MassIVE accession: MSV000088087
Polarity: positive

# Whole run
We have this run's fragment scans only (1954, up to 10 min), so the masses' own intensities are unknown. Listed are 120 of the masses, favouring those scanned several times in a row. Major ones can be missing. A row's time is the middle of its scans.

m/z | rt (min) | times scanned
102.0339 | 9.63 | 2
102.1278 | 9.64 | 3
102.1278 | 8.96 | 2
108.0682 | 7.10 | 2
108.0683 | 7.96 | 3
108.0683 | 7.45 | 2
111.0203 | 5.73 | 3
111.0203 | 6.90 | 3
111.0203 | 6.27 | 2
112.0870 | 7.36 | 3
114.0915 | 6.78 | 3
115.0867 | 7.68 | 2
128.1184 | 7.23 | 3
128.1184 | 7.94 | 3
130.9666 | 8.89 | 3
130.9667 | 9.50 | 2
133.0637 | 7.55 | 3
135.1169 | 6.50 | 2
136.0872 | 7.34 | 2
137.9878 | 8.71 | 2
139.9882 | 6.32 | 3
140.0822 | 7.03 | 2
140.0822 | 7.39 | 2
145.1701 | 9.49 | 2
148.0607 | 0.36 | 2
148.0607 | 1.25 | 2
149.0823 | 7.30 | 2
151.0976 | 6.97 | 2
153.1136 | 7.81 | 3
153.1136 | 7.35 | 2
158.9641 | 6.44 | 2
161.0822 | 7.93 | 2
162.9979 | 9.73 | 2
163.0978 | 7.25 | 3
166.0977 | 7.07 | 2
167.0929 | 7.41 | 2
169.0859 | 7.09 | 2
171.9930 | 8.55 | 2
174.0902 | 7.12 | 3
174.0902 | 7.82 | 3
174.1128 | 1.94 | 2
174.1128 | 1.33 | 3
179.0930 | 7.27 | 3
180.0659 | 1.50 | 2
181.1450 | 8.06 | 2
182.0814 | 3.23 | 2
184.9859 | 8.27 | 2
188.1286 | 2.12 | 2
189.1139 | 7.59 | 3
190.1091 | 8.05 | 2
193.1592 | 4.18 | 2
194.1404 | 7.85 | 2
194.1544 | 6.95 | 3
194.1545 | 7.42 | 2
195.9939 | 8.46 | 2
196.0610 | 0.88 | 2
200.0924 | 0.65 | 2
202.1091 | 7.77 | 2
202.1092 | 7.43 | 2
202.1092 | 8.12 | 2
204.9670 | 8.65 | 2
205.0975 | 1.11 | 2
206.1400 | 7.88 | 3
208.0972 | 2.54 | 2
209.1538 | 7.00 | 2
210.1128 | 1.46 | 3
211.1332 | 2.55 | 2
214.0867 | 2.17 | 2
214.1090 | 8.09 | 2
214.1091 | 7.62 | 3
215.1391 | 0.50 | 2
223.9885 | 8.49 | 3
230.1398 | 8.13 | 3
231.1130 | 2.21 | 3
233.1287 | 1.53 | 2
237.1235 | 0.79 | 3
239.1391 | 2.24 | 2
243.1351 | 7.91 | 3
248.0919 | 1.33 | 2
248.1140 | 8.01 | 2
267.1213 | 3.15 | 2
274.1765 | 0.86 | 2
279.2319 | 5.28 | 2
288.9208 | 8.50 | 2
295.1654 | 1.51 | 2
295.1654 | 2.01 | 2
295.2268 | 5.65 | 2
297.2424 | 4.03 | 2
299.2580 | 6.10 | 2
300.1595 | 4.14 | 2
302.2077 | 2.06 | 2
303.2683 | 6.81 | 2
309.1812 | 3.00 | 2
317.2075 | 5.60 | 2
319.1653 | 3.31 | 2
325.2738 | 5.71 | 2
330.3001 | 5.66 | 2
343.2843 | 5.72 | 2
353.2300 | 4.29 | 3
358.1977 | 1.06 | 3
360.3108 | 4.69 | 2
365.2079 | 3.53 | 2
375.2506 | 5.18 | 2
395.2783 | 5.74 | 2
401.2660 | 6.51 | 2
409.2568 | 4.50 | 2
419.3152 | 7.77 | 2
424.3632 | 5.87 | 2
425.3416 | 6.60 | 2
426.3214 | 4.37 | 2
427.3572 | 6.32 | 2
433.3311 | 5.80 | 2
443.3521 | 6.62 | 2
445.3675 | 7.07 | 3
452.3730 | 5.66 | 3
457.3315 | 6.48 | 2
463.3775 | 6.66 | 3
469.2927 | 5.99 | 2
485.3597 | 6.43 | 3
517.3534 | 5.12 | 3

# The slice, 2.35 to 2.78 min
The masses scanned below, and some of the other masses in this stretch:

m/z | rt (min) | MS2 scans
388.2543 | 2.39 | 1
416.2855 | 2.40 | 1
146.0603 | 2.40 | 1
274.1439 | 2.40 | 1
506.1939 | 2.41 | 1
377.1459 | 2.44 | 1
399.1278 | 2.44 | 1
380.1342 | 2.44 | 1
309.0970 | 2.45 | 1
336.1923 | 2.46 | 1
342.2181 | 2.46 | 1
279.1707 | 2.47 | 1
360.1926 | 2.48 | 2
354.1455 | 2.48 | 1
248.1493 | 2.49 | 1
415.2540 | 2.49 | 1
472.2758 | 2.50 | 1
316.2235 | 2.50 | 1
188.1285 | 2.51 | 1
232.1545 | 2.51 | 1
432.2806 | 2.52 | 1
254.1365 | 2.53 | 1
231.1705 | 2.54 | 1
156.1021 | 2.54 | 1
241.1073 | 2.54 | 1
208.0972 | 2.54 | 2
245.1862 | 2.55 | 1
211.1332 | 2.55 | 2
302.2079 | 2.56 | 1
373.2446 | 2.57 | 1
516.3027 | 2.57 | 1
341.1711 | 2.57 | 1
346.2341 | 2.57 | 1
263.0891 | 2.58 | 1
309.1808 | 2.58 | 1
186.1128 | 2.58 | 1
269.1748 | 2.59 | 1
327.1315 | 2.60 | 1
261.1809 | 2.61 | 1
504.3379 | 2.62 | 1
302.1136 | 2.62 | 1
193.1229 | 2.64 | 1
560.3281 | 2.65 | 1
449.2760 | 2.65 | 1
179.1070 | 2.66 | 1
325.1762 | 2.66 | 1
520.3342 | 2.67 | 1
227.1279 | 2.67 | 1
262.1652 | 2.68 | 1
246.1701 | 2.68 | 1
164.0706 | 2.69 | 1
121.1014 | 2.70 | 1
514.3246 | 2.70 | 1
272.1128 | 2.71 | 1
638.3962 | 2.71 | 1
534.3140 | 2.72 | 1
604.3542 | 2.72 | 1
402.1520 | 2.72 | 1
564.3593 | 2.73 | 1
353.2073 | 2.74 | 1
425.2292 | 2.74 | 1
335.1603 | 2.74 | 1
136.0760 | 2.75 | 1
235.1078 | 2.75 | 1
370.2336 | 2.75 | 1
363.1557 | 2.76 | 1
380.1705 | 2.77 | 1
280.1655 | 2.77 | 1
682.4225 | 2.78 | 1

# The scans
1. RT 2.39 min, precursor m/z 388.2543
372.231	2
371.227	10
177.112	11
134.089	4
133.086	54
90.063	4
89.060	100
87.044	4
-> [M+NH4]+ of C16H34O9: Octaethylene glycol, OCCOCCOCCOCCOCCOCCOCCOCCO. Likely class: Organooxygen compounds.
Peak assignments: 371.227 C16H35O9+ (loss of NH3) | 177.112 C8H17O4+ | 133.086 C6H13O3+ | 89.060 C4H9O2+
Chance of each structure for C16H34O9 [M+NH4]+: 0.90 Octaethylene glycol, OCCOCCOCCOCCOCCOCCOCCOCCO | 0.10 something else

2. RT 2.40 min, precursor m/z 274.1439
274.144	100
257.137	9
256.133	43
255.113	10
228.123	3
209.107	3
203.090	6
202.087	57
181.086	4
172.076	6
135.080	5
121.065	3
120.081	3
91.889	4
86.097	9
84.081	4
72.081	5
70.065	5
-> Ion C16H20NO3+, likely [M+H]+ of C16H19NO3; structure open. Likely class: Quinolines and derivatives.
Peak assignments: 274.144 C16H20NO3+ precursor | 256.133 C16H18NO2+ (loss of H2O) | 202.087 C12H12NO2+ (loss of C4H8O) | 181.086 C10H13O3+ (loss of C6H7N) | 172.076 C11H10NO+ | 135.080 C9H11O+ | 121.065 C8H9O+ | 120.081 C8H10N+ | 86.097 C5H12N+ | 84.081 C5H10N+ | 72.081 C4H10N+ | 70.065 C4H8N+
Chance of each structure: 0.08 Edulinine, COc1c(CC(O)C(C)(C)O)c(=O)n(C)c2ccccc12 as [M+H-H2O]+ | 0.07 Orijanone, COc1c(CC(=O)C(C)C)c(=O)n(C)c2ccccc12 as [M+H]+ | 0.04 COc1c2c(nc3c(C)cccc13)OC(C(C)(C)O)C2 as [M+H]+ (in silico) | 0.04 COc1c(CC2OC2(C)C)c(=O)n(C)c2ccccc12 as [M+H]+ | 0.77 something else

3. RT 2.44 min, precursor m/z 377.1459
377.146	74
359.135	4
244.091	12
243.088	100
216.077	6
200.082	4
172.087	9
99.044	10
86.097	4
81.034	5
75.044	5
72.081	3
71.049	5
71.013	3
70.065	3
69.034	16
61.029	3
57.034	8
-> [M+H]+ of Riboflavin (C17H20N4O6); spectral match. Cc1cc2nc3c(=O)[nH]c(=O)nc-3n(CC(O)C(O)C(O)CO)c2cc1C.
Peak assignments: 377.146 C17H21N4O6+ precursor | 359.135 C17H19N4O5+ (loss of H2O) | 243.088 C12H11N4O2+ | 216.077 C11H10N3O2+ | 200.082 C11H10N3O+ | 172.087 C10H10N3+ | 99.044 C5H7O2+ | 81.034 C5H5O+ | 75.044 C3H7O2+ | 71.049 C4H7O+ | 71.013 C3H3O2+ | 69.034 C4H5O+ | 61.029 C2H5O2+ | 57.034 C3H5O+

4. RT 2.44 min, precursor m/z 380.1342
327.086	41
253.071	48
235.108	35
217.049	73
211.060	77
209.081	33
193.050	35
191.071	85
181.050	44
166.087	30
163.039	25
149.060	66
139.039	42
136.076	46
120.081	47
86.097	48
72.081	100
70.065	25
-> Ion formula C18H22NO8+; adduct and structure open.
Peak assignments: 327.086 C18H15O6+ (loss of 2 H2O + NH3) | 253.071 C12H13O6+ | 217.049 C12H9O4+ | 211.060 C10H11O5+ | 209.081 C11H13O4+ | 193.050 C10H9O4+ | 191.071 C11H11O3+ | 181.050 C9H9O4+ | 166.087 C9H12NO2+ | 163.039 C9H7O3+ | 149.060 C9H9O2+ | 139.039 C7H7O3+

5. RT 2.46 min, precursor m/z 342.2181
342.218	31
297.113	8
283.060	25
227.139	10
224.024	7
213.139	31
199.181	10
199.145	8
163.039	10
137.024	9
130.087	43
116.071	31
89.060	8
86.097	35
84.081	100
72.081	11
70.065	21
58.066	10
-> Ranked ion formulas (unconfirmed): C20H28N3O2+, score 0.24. Small ions: 130.087 C6H12NO2+, 116.071 C5H10NO2+, 89.060 C4H9O2+, 86.097 C5H12N+, 84.081 C5H10N+, 72.081 C4H10N+, 70.065 C4H8N+, 58.066 C3H8N+.

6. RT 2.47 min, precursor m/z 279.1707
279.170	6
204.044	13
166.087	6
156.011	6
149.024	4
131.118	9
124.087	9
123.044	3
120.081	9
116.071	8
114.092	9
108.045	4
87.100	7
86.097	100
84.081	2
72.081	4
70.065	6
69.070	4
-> Ion C15H23N2O3+, likely [M+H]+ of C15H22N2O3; structure open. Likely class: Carboxylic acids and derivatives.
Peak assignments: 279.170 C15H23N2O3+ precursor | 166.087 C9H12NO2+ | 131.118 C6H15N2O+ | 120.081 C8H10N+ | 116.071 C5H10NO2+ | 114.092 C6H12NO+ | 86.097 C5H12N+ | 72.081 C4H10N+ | 70.065 C4H8N+
Chance of each structure for C15H22N2O3 [M+H]+: 0.16 H-Ile-Phe, CCC(C)C(N)C(=O)NC(Cc1ccccc1)C(=O)O | 0.12 H-Leu-Phe-OH, CC(C)CC(N)C(=O)NC(Cc1ccccc1)C(=O)O | 0.72 something else

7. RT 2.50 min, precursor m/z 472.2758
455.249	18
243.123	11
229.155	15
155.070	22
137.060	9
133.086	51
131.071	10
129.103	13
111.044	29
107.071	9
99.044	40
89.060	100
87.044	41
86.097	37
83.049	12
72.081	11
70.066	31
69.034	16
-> Ion formula C20H42NO11+; adduct and structure open.
Peak assignments: 455.249 C20H39O11+ (loss of NH3) | 243.123 C12H19O5+ | 155.070 C8H11O3+ | 137.060 C8H9O2+ | 133.086 C6H13O3+ | 131.071 C6H11O3+ | 111.044 C6H7O2+ | 107.071 C4H11O3+ | 99.044 C5H7O2+ | 89.060 C4H9O2+ | 87.044 C4H7O2+ | 83.049 C5H7O+ | 69.034 C4H5O+

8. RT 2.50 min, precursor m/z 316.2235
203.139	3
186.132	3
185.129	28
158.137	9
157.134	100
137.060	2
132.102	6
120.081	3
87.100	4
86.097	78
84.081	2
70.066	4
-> Ion C15H30N3O4+, likely [M+H]+ of C15H29N3O4; structure open.
Peak assignments: 185.129 C9H17N2O2+ | 157.134 C8H17N2O+ | 132.102 C6H14NO2+ | 86.097 C5H12N+ | 70.066 C4H8N+
Chance of each structure for C15H29N3O4 [M+H]+: 0.08 Ala-Ile-Ile, CCC(C)C(NC(=O)C(NC(=O)C(C)N)C(C)CC)C(=O)O | 0.06 Ala-Ile-Leu, CCC(C)C(NC(=O)C(C)N)C(=O)NC(CC(C)C)C(=O)O | 0.05 Ala-Leu-Ile, CCC(C)C(NC(=O)C(CC(C)C)NC(=O)C(C)N)C(=O)O | 0.03 Ala-Leu-Leu, CC(C)CC(NC(=O)C(CC(C)C)NC(=O)C(C)N)C(=O)O | 0.78 something else

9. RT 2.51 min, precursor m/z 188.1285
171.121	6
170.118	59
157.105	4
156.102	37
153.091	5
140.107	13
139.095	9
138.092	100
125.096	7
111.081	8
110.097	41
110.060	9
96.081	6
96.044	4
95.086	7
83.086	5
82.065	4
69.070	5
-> Ion C9H18NO3+, likely [M+H]+ of C9H17NO3; structure open.
Peak assignments: 170.118 C9H16NO2+ (loss of H2O) | 156.102 C8H14NO2+ (loss of CH4O) | 153.091 C9H13O2+ (loss of H2O + NH3) | 140.107 C8H14NO+ (loss of CH4O2) | 138.092 C8H12NO+ | 125.096 C8H13O+ (loss of CH5NO2) | 111.081 C7H11O+ (loss of C2H7NO2) | 110.097 C7H12N+ (loss of C2H6O3) | 110.060 C6H8NO+ | 96.081 C6H10N+ (loss of C3H8O3) | 96.044 C5H6NO+ | 95.086 C7H11+ (loss of C2H7NO3) | 83.086 C6H11+ | 82.065 C5H8N+ | 69.070 C5H9+

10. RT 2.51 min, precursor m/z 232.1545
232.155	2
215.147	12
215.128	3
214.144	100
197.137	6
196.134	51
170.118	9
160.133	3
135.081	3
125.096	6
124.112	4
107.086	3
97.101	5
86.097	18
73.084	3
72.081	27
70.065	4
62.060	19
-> Ion formula C11H22NO4+; adduct and structure open.
Peak assignments: 232.155 C11H22NO4+ precursor | 214.144 C11H20NO3+ (loss of H2O) | 196.134 C11H18NO2+ (loss of 2 H2O) | 170.118 C9H16NO2+ (loss of C2H6O2) | 125.096 C8H13O+ | 124.112 C8H14N+ | 97.101 C7H13+ | 86.097 C5H12N+ | 72.081 C4H10N+ | 70.065 C4H8N+ | 62.060 C2H8NO+

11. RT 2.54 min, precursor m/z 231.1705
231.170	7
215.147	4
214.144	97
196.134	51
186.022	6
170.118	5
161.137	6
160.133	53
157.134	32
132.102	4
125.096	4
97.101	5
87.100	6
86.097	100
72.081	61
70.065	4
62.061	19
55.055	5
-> Ion C11H23N2O3+, likely [M+H]+ of C11H22N2O3; structure open. Likely class: Carboxylic acids and derivatives.
Peak assignments: 231.170 C11H23N2O3+ precursor | 214.144 C11H20NO3+ (loss of NH3) | 196.134 C11H18NO2+ (loss of H2O + NH3) | 170.118 C9H16NO2+ (loss of C2H7NO) | 160.133 C8H18NO2+ (loss of C3H5NO) | 157.134 C8H17N2O+ (loss of C3H6O2) | 132.102 C6H14NO2+ (loss of C5H9NO) | 125.096 C8H13O+ | 97.101 C7H13+ | 86.097 C5H12N+ | 72.081 C4H10N+ | 70.065 C4H8N+ | 62.061 C2H8NO+ | 55.055 C4H7+

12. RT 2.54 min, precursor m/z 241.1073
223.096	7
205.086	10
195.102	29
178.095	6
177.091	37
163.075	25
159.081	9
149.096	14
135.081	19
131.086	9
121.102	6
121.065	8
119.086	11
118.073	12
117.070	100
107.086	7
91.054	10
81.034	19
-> Ion C12H17O5+, likely [M+H]+ of C12H16O5; structure open.
Peak assignments: 223.096 C12H15O4+ (loss of H2O) | 205.086 C12H13O3+ (loss of 2 H2O) | 195.102 C11H15O3+ (loss of CH2O2) | 177.091 C11H13O2+ (loss of CH2O2 + H2O) | 163.075 C10H11O2+ (loss of C2H6O3) | 159.081 C11H11O+ | 149.096 C10H13O+ (loss of C2H4O4) | 135.081 C9H11O+ | 131.086 C10H11+ | 121.102 C9H13+ | 121.065 C8H9O+ | 119.086 C9H11+ | 117.070 C9H9+ | 107.086 C8H11+ | 91.054 C7H7+ | 81.034 C5H5O+

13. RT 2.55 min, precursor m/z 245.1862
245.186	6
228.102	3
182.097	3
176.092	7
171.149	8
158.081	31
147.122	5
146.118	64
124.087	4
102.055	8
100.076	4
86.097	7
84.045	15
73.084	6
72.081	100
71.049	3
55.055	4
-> Ion C12H25N2O3+, likely [M+H]+ of C12H24N2O3; structure open. Likely class: Carboxylic acids and derivatives.
Peak assignments: 245.186 C12H25N2O3+ precursor | 171.149 C9H19N2O+ (loss of C3H6O2) | 158.081 C7H12NO3+ (loss of C5H13N) | 146.118 C7H16NO2+ (loss of C5H9NO) | 102.055 C4H8NO2+ | 86.097 C5H12N+ | 84.045 C4H6NO+ | 72.081 C4H10N+ | 55.055 C4H7+

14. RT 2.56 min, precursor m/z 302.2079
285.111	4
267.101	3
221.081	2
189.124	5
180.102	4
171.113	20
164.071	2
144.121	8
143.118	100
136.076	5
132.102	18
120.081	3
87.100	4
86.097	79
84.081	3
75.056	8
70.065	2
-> Ion C14H28N3O4+, likely [M+H]+ of C14H27N3O4; structure open.
Peak assignments: 189.124 C8H17N2O3+ | 171.113 C8H15N2O2+ | 143.118 C7H15N2O+ | 136.076 C8H10NO+ | 132.102 C6H14NO2+ | 86.097 C5H12N+ | 75.056 C2H7N2O+
Chance of each structure for C14H27N3O4 [M+H]+: 0.17 Gly-Ile-Ile, CCC(C)C(NC(=O)C(NC(=O)CN)C(C)CC)C(=O)O | 0.05 Gly-Leu-Ile, CCC(C)C(NC(=O)C(CC(C)C)NC(=O)CN)C(=O)O | 0.04 Gly-Ile-Leu, CCC(C)C(NC(=O)CN)C(=O)NC(CC(C)C)C(=O)O | 0.74 something else

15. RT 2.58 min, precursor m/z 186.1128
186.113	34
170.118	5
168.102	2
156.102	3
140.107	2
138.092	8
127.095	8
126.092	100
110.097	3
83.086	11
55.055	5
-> Ion formula C9H16NO3+; adduct and structure open.
Peak assignments: 186.113 C9H16NO3+ precursor | 138.092 C8H12NO+ (loss of CH4O2) | 126.092 C7H12NO+ (loss of C2H4O2) | 83.086 C6H11+ | 55.055 C4H7+

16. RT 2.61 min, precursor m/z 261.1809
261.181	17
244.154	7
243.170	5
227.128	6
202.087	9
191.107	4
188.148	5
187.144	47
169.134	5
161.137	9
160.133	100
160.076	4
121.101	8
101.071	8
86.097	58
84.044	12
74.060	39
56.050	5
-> Ion C12H25N2O4+, likely [M+H]+ of C12H24N2O4; structure open. Likely class: Carboxylic acids and derivatives.
Peak assignments: 261.181 C12H25N2O4+ precursor | 244.154 C12H22NO4+ (loss of NH3) | 243.170 C12H23N2O3+ (loss of H2O) | 187.144 C9H19N2O2+ (loss of C3H6O2) | 169.134 C9H17N2O+ (loss of C3H8O3) | 160.133 C8H18NO2+ | 121.101 C9H13+ | 101.071 C4H9N2O+ | 86.097 C5H12N+ | 84.044 C4H6NO+ | 74.060 C3H8NO+ | 56.050 C3H6N+
Chance of each structure for C12H24N2O4 [M+H]+: 0.19 CCOC(=O)C(NC(=O)C(N)C(C)O)C(C)CC (in silico) | 0.81 something else

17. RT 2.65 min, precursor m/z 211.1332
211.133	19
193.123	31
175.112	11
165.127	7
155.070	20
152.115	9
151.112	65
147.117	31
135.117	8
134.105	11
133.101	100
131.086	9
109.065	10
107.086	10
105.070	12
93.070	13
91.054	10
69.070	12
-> [M+H]+ of Jasmonic acid (C12H18O3); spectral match. CCC=CCC1C(=O)CCC1CC(=O)O. (Lipids and lipid-like molecules / Fatty Acyls).
Peak assignments: 211.133 C12H19O3+ precursor | 193.123 C12H17O2+ (loss of H2O) | 175.112 C12H15O+ (loss of 2 H2O) | 165.127 C11H17O+ (loss of CH2O2) | 155.070 C8H11O3+ (loss of C4H8) | 151.112 C10H15O+ (loss of C2H4O2) | 147.117 C11H15+ (loss of CH2O2 + H2O) | 133.101 C10H13+ (loss of C2H6O3) | 131.086 C10H11+ | 109.065 C7H9O+ | 107.086 C8H11+ | 105.070 C8H9+ | 93.070 C7H9+ | 91.054 C7H7+ | 69.070 C5H9+

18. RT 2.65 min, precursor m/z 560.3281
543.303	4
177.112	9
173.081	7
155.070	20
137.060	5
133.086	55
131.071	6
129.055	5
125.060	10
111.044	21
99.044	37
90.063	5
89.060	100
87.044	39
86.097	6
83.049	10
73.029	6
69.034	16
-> Ion C24H50NO13+, likely [M+NH4]+ of C24H46O13; structure open.
Peak assignments: 177.112 C8H17O4+ | 173.081 C8H13O4+ | 155.070 C8H11O3+ | 137.060 C8H9O2+ | 133.086 C6H13O3+ | 131.071 C6H11O3+ | 129.055 C6H9O3+ | 125.060 C7H9O2+ | 111.044 C6H7O2+ | 99.044 C5H7O2+ | 89.060 C4H9O2+ | 87.044 C4H7O2+ | 83.049 C5H7O+ | 73.029 C3H5O2+ | 69.034 C4H5O+

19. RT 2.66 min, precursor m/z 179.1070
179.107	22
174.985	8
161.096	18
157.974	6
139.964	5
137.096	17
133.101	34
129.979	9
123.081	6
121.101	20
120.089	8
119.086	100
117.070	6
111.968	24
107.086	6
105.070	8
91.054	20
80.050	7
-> Ion formula C11H15O2+; adduct and structure open.
Peak assignments: 179.107 C11H15O2+ precursor | 161.096 C11H13O+ (loss of H2O) | 137.096 C9H13O+ (loss of C2H2O) | 133.101 C10H13+ (loss of CH2O2) | 123.081 C8H11O+ (loss of C3H4O) | 121.101 C9H13+ (loss of C2H2O2) | 119.086 C9H11+ (loss of C2H4O2) | 117.070 C9H9+ (loss of C2H6O2) | 107.086 C8H11+ (loss of C3H4O2) | 105.070 C8H9+ (loss of C3H6O2) | 91.054 C7H7+ (loss of C4H8O2)

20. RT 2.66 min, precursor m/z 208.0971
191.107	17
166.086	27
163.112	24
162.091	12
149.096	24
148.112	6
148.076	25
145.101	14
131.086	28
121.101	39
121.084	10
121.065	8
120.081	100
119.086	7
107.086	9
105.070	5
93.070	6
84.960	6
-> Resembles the [M+H]+ spectrum of Phe-C4:0 (CCCC(=O)NC(Cc1ccccc1)C(=O)O, m/z 236.1281); the precursor differs by -C2H4. That gives C11H13NO3 ([M+H]+). The scaffold is a hypothesis.
Peak assignments: 166.086 C9H12NO2+ (loss of C2H2O) | 162.091 C10H12NO+ (loss of CH2O2) | 149.096 C10H13O+ (loss of CHNO2) | 131.086 C10H11+ (loss of CH3NO3) | 121.101 C9H13+ (loss of C2HNO3) | 121.065 C8H9O+ (loss of C3H5NO2) | 120.081 C8H10N+ (loss of C3H4O3) | 119.086 C9H11+ (loss of C2H3NO3) | 107.086 C8H11+ | 105.070 C8H9+ | 93.070 C7H9+

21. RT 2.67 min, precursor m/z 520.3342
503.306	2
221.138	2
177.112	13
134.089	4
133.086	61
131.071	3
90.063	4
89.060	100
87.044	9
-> [M+NH4]+, C22H46O12, OCCOCCOCCOCCOCCOCCOCCOCCOCCOCCOCCO, undecaethylene glycol [level 2].
Peak assignments: 503.306 C22H47O12+ (loss of NH3) | 221.138 C10H21O5+ | 177.112 C8H17O4+ | 133.086 C6H13O3+ | 131.071 C6H11O3+ | 89.060 C4H9O2+ | 87.044 C4H7O2+

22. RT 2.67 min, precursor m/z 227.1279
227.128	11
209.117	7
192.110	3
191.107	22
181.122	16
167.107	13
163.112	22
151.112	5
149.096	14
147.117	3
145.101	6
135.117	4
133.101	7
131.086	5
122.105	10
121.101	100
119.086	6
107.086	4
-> Ion formula C12H19O4+; adduct and structure open.
Peak assignments: 227.128 C12H19O4+ precursor | 209.117 C12H17O3+ (loss of H2O) | 191.107 C12H15O2+ (loss of 2 H2O) | 181.122 C11H17O2+ (loss of CH2O2) | 167.107 C10H15O2+ (loss of C2H4O2) | 163.112 C11H15O+ (loss of CH2O2 + H2O) | 151.112 C10H15O+ (loss of C2H4O3) | 149.096 C10H13O+ (loss of C2H6O3) | 145.101 C11H13+ | 135.117 C10H15+ (loss of C2H4O4) | 133.101 C10H13+ (loss of C2H6O4) | 131.086 C10H11+ | 121.101 C9H13+ | 119.086 C9H11+ | 107.086 C8H11+

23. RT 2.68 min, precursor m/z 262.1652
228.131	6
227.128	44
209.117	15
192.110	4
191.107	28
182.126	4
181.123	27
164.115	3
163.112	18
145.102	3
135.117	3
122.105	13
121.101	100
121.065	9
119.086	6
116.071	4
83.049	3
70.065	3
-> Ion C12H24NO5+, likely [M+NH4]+ of C12H20O5; structure open.
Peak assignments: 227.128 C12H19O4+ (loss of H2O + NH3) | 209.117 C12H17O3+ (loss of 2 H2O + NH3) | 191.107 C12H15O2+ | 181.123 C11H17O2+ | 163.112 C11H15O+ | 121.101 C9H13+ | 121.065 C8H9O+ | 119.086 C9H11+

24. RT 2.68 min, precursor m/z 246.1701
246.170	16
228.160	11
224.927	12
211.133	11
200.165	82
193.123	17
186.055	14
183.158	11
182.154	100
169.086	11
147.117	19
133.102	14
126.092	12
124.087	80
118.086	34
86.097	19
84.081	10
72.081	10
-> Ion formula C12H24NO4+; adduct and structure open.
Peak assignments: 246.170 C12H24NO4+ precursor | 228.160 C12H22NO3+ (loss of H2O) | 211.133 C12H19O3+ (loss of H2O + NH3) | 200.165 C11H22NO2+ (loss of CH2O2) | 193.123 C12H17O2+ (loss of 2 H2O + NH3) | 182.154 C11H20NO+ (loss of CH2O2 + H2O) | 169.086 C9H13O3+ | 147.117 C11H15+ | 133.102 C10H13+ | 118.086 C5H12NO2+ | 86.097 C5H12N+ | 84.081 C5H10N+ | 72.081 C4H10N+

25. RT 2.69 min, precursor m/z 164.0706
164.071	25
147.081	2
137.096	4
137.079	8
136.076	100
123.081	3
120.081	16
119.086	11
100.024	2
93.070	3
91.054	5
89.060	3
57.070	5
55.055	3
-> Ion formula C9H10NO2+; adduct and structure open.
Peak assignments: 164.071 C9H10NO2+ precursor | 136.076 C8H10NO+ (loss of CO) | 120.081 C8H10N+ (loss of CO2) | 91.054 C7H7+ (loss of C2H3NO2)

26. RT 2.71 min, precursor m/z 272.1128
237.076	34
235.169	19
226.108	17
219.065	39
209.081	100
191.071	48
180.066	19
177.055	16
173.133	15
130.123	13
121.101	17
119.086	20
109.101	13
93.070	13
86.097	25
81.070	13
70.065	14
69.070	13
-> Ion formula C12H18NO6+; adduct and structure open.
Peak assignments: 237.076 C12H13O5+ (loss of H2O + NH3) | 226.108 C11H16NO4+ (loss of CH2O2) | 219.065 C12H11O4+ (loss of 2 H2O + NH3) | 209.081 C11H13O4+ (loss of CH5NO2) | 191.071 C11H11O3+ | 180.066 C9H10NO3+ (loss of C3H8O3) | 177.055 C10H9O3+ | 121.101 C9H13+ | 119.086 C9H11+ | 109.101 C8H13+ | 93.070 C7H9+ | 81.070 C6H9+ | 69.070 C5H9+

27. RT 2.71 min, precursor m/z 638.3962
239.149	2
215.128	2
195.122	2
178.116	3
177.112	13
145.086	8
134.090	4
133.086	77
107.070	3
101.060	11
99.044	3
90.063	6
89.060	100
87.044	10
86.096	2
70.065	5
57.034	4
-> Ion C27H60NO15+, likely [M+NH4]+ of C27H56O15; structure open. Likely class: Glycerolipids.
Peak assignments: 177.112 C8H17O4+ | 145.086 C7H13O3+ | 133.086 C6H13O3+ | 101.060 C5H9O2+ | 89.060 C4H9O2+ | 87.044 C4H7O2+ | 57.034 C3H5O+
Chance of each structure for C27H56O15 [M+NH4]+: 0.11 OCCOCCOCCOCCOCCOCCOCCOCCOCCOCCOCCOCOCCOCCO | 0.10 OCCOCCOCCOCCOCCOCCOCC(O)COCCOCCOCCOCCOCCOCCO (in silico) | 0.79 something else

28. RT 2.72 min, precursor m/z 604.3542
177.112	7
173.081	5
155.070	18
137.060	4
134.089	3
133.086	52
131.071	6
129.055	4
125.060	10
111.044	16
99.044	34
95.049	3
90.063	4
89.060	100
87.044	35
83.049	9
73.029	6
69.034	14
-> Ion C26H54NO14+, likely [M+NH4]+ of C26H50O14; structure open.
Peak assignments: 177.112 C8H17O4+ | 173.081 C8H13O4+ | 155.070 C8H11O3+ | 137.060 C8H9O2+ | 133.086 C6H13O3+ | 131.071 C6H11O3+ | 125.060 C7H9O2+ | 111.044 C6H7O2+ | 99.044 C5H7O2+ | 89.060 C4H9O2+ | 87.044 C4H7O2+ | 83.049 C5H7O+ | 73.029 C3H5O2+ | 69.034 C4H5O+

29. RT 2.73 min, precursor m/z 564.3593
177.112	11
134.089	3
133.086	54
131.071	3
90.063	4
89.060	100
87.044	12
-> [M+NH4]+, C24H50O13, OCCOCCOCCOCCOCCOCCOCCOCCOCCOCCOCCOCCO, dodecaethylene glycol [level 2].
Peak assignments: 177.112 C8H17O4+ | 133.086 C6H13O3+ | 131.071 C6H11O3+ | 89.060 C4H9O2+ | 87.044 C4H7O2+

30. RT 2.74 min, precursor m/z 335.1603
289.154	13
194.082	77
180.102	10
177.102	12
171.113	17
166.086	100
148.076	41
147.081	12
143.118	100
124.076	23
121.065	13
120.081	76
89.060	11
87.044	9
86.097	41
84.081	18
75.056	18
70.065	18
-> Ion C17H23N2O5+, likely [M+H]+ of C17H22N2O5; structure open.
Peak assignments: 289.154 C16H21N2O3+ (loss of CH2O2) | 194.082 C10H12NO3+ | 180.102 C10H14NO2+ | 177.102 C10H13N2O+ | 171.113 C8H15N2O2+ | 166.086 C9H12NO2+ | 148.076 C9H10NO+ | 147.081 C10H11O+ | 143.118 C7H15N2O+ | 124.076 C7H10NO+ | 121.065 C8H9O+ | 120.081 C8H10N+ | 87.044 C4H7O2+ | 86.097 C5H12N+ | 84.081 C5H10N+ | 75.056 C2H7N2O+ | 70.065 C4H8N+

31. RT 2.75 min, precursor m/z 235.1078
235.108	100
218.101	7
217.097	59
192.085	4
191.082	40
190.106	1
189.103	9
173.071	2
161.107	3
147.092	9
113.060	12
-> Ion formula C12H15N2O3+; adduct and structure open.
Peak assignments: 235.108 C12H15N2O3+ precursor | 217.097 C12H13N2O2+ (loss of H2O) | 191.082 C10H11N2O2+ (loss of C2H4O) | 189.103 C11H13N2O+ (loss of CH2O2) | 161.107 C10H13N2+ (loss of C2H2O3) | 147.092 C9H11N2+ (loss of C3H4O3) | 113.060 C6H9O2+

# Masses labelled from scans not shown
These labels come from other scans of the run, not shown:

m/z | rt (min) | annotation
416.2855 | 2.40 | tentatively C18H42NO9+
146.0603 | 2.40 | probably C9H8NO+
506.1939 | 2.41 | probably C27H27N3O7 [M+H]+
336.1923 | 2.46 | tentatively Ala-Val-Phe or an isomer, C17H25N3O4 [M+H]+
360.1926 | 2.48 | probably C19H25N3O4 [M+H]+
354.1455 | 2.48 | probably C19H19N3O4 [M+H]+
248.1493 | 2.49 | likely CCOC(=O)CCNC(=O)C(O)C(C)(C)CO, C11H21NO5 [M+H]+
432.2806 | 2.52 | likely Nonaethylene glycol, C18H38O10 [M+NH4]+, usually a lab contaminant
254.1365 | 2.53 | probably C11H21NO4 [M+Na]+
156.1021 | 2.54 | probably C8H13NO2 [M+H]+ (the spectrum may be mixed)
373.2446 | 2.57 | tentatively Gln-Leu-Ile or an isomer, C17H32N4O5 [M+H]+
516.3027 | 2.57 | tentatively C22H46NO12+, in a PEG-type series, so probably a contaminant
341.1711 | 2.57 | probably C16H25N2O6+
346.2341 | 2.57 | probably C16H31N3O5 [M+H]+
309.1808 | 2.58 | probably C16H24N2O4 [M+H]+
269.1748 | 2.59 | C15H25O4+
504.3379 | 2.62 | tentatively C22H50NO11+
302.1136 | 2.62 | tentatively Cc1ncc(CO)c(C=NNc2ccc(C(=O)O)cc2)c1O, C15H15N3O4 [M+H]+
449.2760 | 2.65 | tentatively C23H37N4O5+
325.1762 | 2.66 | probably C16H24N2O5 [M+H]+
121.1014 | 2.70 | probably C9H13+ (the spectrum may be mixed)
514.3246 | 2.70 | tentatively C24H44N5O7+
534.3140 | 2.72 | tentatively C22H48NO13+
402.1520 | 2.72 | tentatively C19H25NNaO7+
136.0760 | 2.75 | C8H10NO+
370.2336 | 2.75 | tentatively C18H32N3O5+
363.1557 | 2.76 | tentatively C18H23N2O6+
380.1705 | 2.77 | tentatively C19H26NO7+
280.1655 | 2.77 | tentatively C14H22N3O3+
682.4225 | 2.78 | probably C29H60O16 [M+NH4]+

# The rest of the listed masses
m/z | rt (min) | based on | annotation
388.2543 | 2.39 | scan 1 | Octaethylene glycol, C16H34O9 [M+NH4]+, usually a lab contaminant
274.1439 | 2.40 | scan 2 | probably C16H19NO3 [M+H]+
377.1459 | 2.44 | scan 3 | putatively Riboflavin, C17H20N4O6 [M+H]+
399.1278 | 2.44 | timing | probably [M+Na]+ of the molecule that gives 377.1459 (putatively Riboflavin)
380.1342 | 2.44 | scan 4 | C18H22NO8+
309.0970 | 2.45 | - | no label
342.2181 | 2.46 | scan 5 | no label
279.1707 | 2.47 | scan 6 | probably C15H22N2O3 [M+H]+
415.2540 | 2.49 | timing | probably [M+H]+ of the molecule that gives 432.2806 (likely Nonaethylene glycol), usually a lab contaminant
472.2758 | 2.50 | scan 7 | C20H42NO11+, in a PEG-type series, so probably a contaminant
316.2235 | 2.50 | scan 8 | probably C15H29N3O4 [M+H]+
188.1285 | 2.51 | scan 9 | probably C9H17NO3 [M+H]+
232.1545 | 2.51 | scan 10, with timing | probably [M+H]+ of the molecule that gives 254.1365 (C11H21NO4)
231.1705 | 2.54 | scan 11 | probably C11H22N2O3 [M+H]+
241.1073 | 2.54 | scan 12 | probably C12H16O5 [M+H]+
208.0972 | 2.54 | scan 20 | probably C11H13NO3 [M+H]+
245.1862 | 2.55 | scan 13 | probably C12H24N2O3 [M+H]+
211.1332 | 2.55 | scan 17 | putatively Jasmonic acid, C12H18O3 [M+H]+
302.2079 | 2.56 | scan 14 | probably C14H27N3O4 [M+H]+
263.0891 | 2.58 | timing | probably [M+Na]+ of the molecule that gives 241.1073 (C12H16O5)
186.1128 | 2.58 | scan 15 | C9H16NO3+
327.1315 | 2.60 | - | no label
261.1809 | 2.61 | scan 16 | probably C12H24N2O4 [M+H]+
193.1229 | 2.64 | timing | probably [M+H-H2O]+ of the molecule that gives 211.1332 (putatively Jasmonic acid)
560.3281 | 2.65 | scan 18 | probably C24H46O13 [M+NH4]+, in a PEG-type series, so probably a contaminant
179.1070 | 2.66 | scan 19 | C11H15O2+
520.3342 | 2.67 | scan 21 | putatively undecaethylene glycol, C22H46O12 [M+NH4]+, usually a lab contaminant
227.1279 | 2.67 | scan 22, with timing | probably [M+H-H2O]+ of the molecule that gives 262.1652 (C12H20O5)
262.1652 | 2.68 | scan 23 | probably C12H20O5 [M+NH4]+
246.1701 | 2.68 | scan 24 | C12H24NO4+
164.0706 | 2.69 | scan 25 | C9H10NO2+
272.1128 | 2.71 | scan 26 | C12H18NO6+
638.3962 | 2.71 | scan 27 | probably C27H56O15 [M+NH4]+
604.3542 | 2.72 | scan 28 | probably C26H50O14 [M+NH4]+, in a PEG-type series, so probably a contaminant
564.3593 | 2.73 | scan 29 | putatively dodecaethylene glycol, C24H50O13 [M+NH4]+, usually a lab contaminant
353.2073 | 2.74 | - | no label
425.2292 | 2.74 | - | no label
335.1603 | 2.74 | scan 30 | probably C17H22N2O5 [M+H]+
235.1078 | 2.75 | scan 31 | C12H15N2O3+

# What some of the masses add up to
- At 2.44 min, 2 masses probably come from one molecule, putatively Riboflavin (C17H20N4O6): 377.1459 [M+H]+ and 399.1278 [M+Na]+.
- At 2.52 min, 2 masses probably come from one molecule, likely Nonaethylene glycol (C18H38O10), usually a lab contaminant: 432.2806 [M+NH4]+ and 415.2540 [M+H]+.
- At 2.53 min, 2 masses probably come from one molecule, C11H21NO4: 254.1365 [M+Na]+ and 232.1545 [M+H]+.
- At 2.54 min, 2 masses probably come from one molecule, C12H16O5: 241.1073 [M+H]+ and 263.0891 [M+Na]+.
- At 2.55 min, 2 masses probably come from one molecule, putatively Jasmonic acid (C12H18O3): 211.1332 [M+H]+ and 193.1229 [M+H-H2O]+.
- At 2.68 min, 2 masses probably come from one molecule, C12H20O5: 262.1652 [M+NH4]+ and 227.1279 [M+H-H2O]+.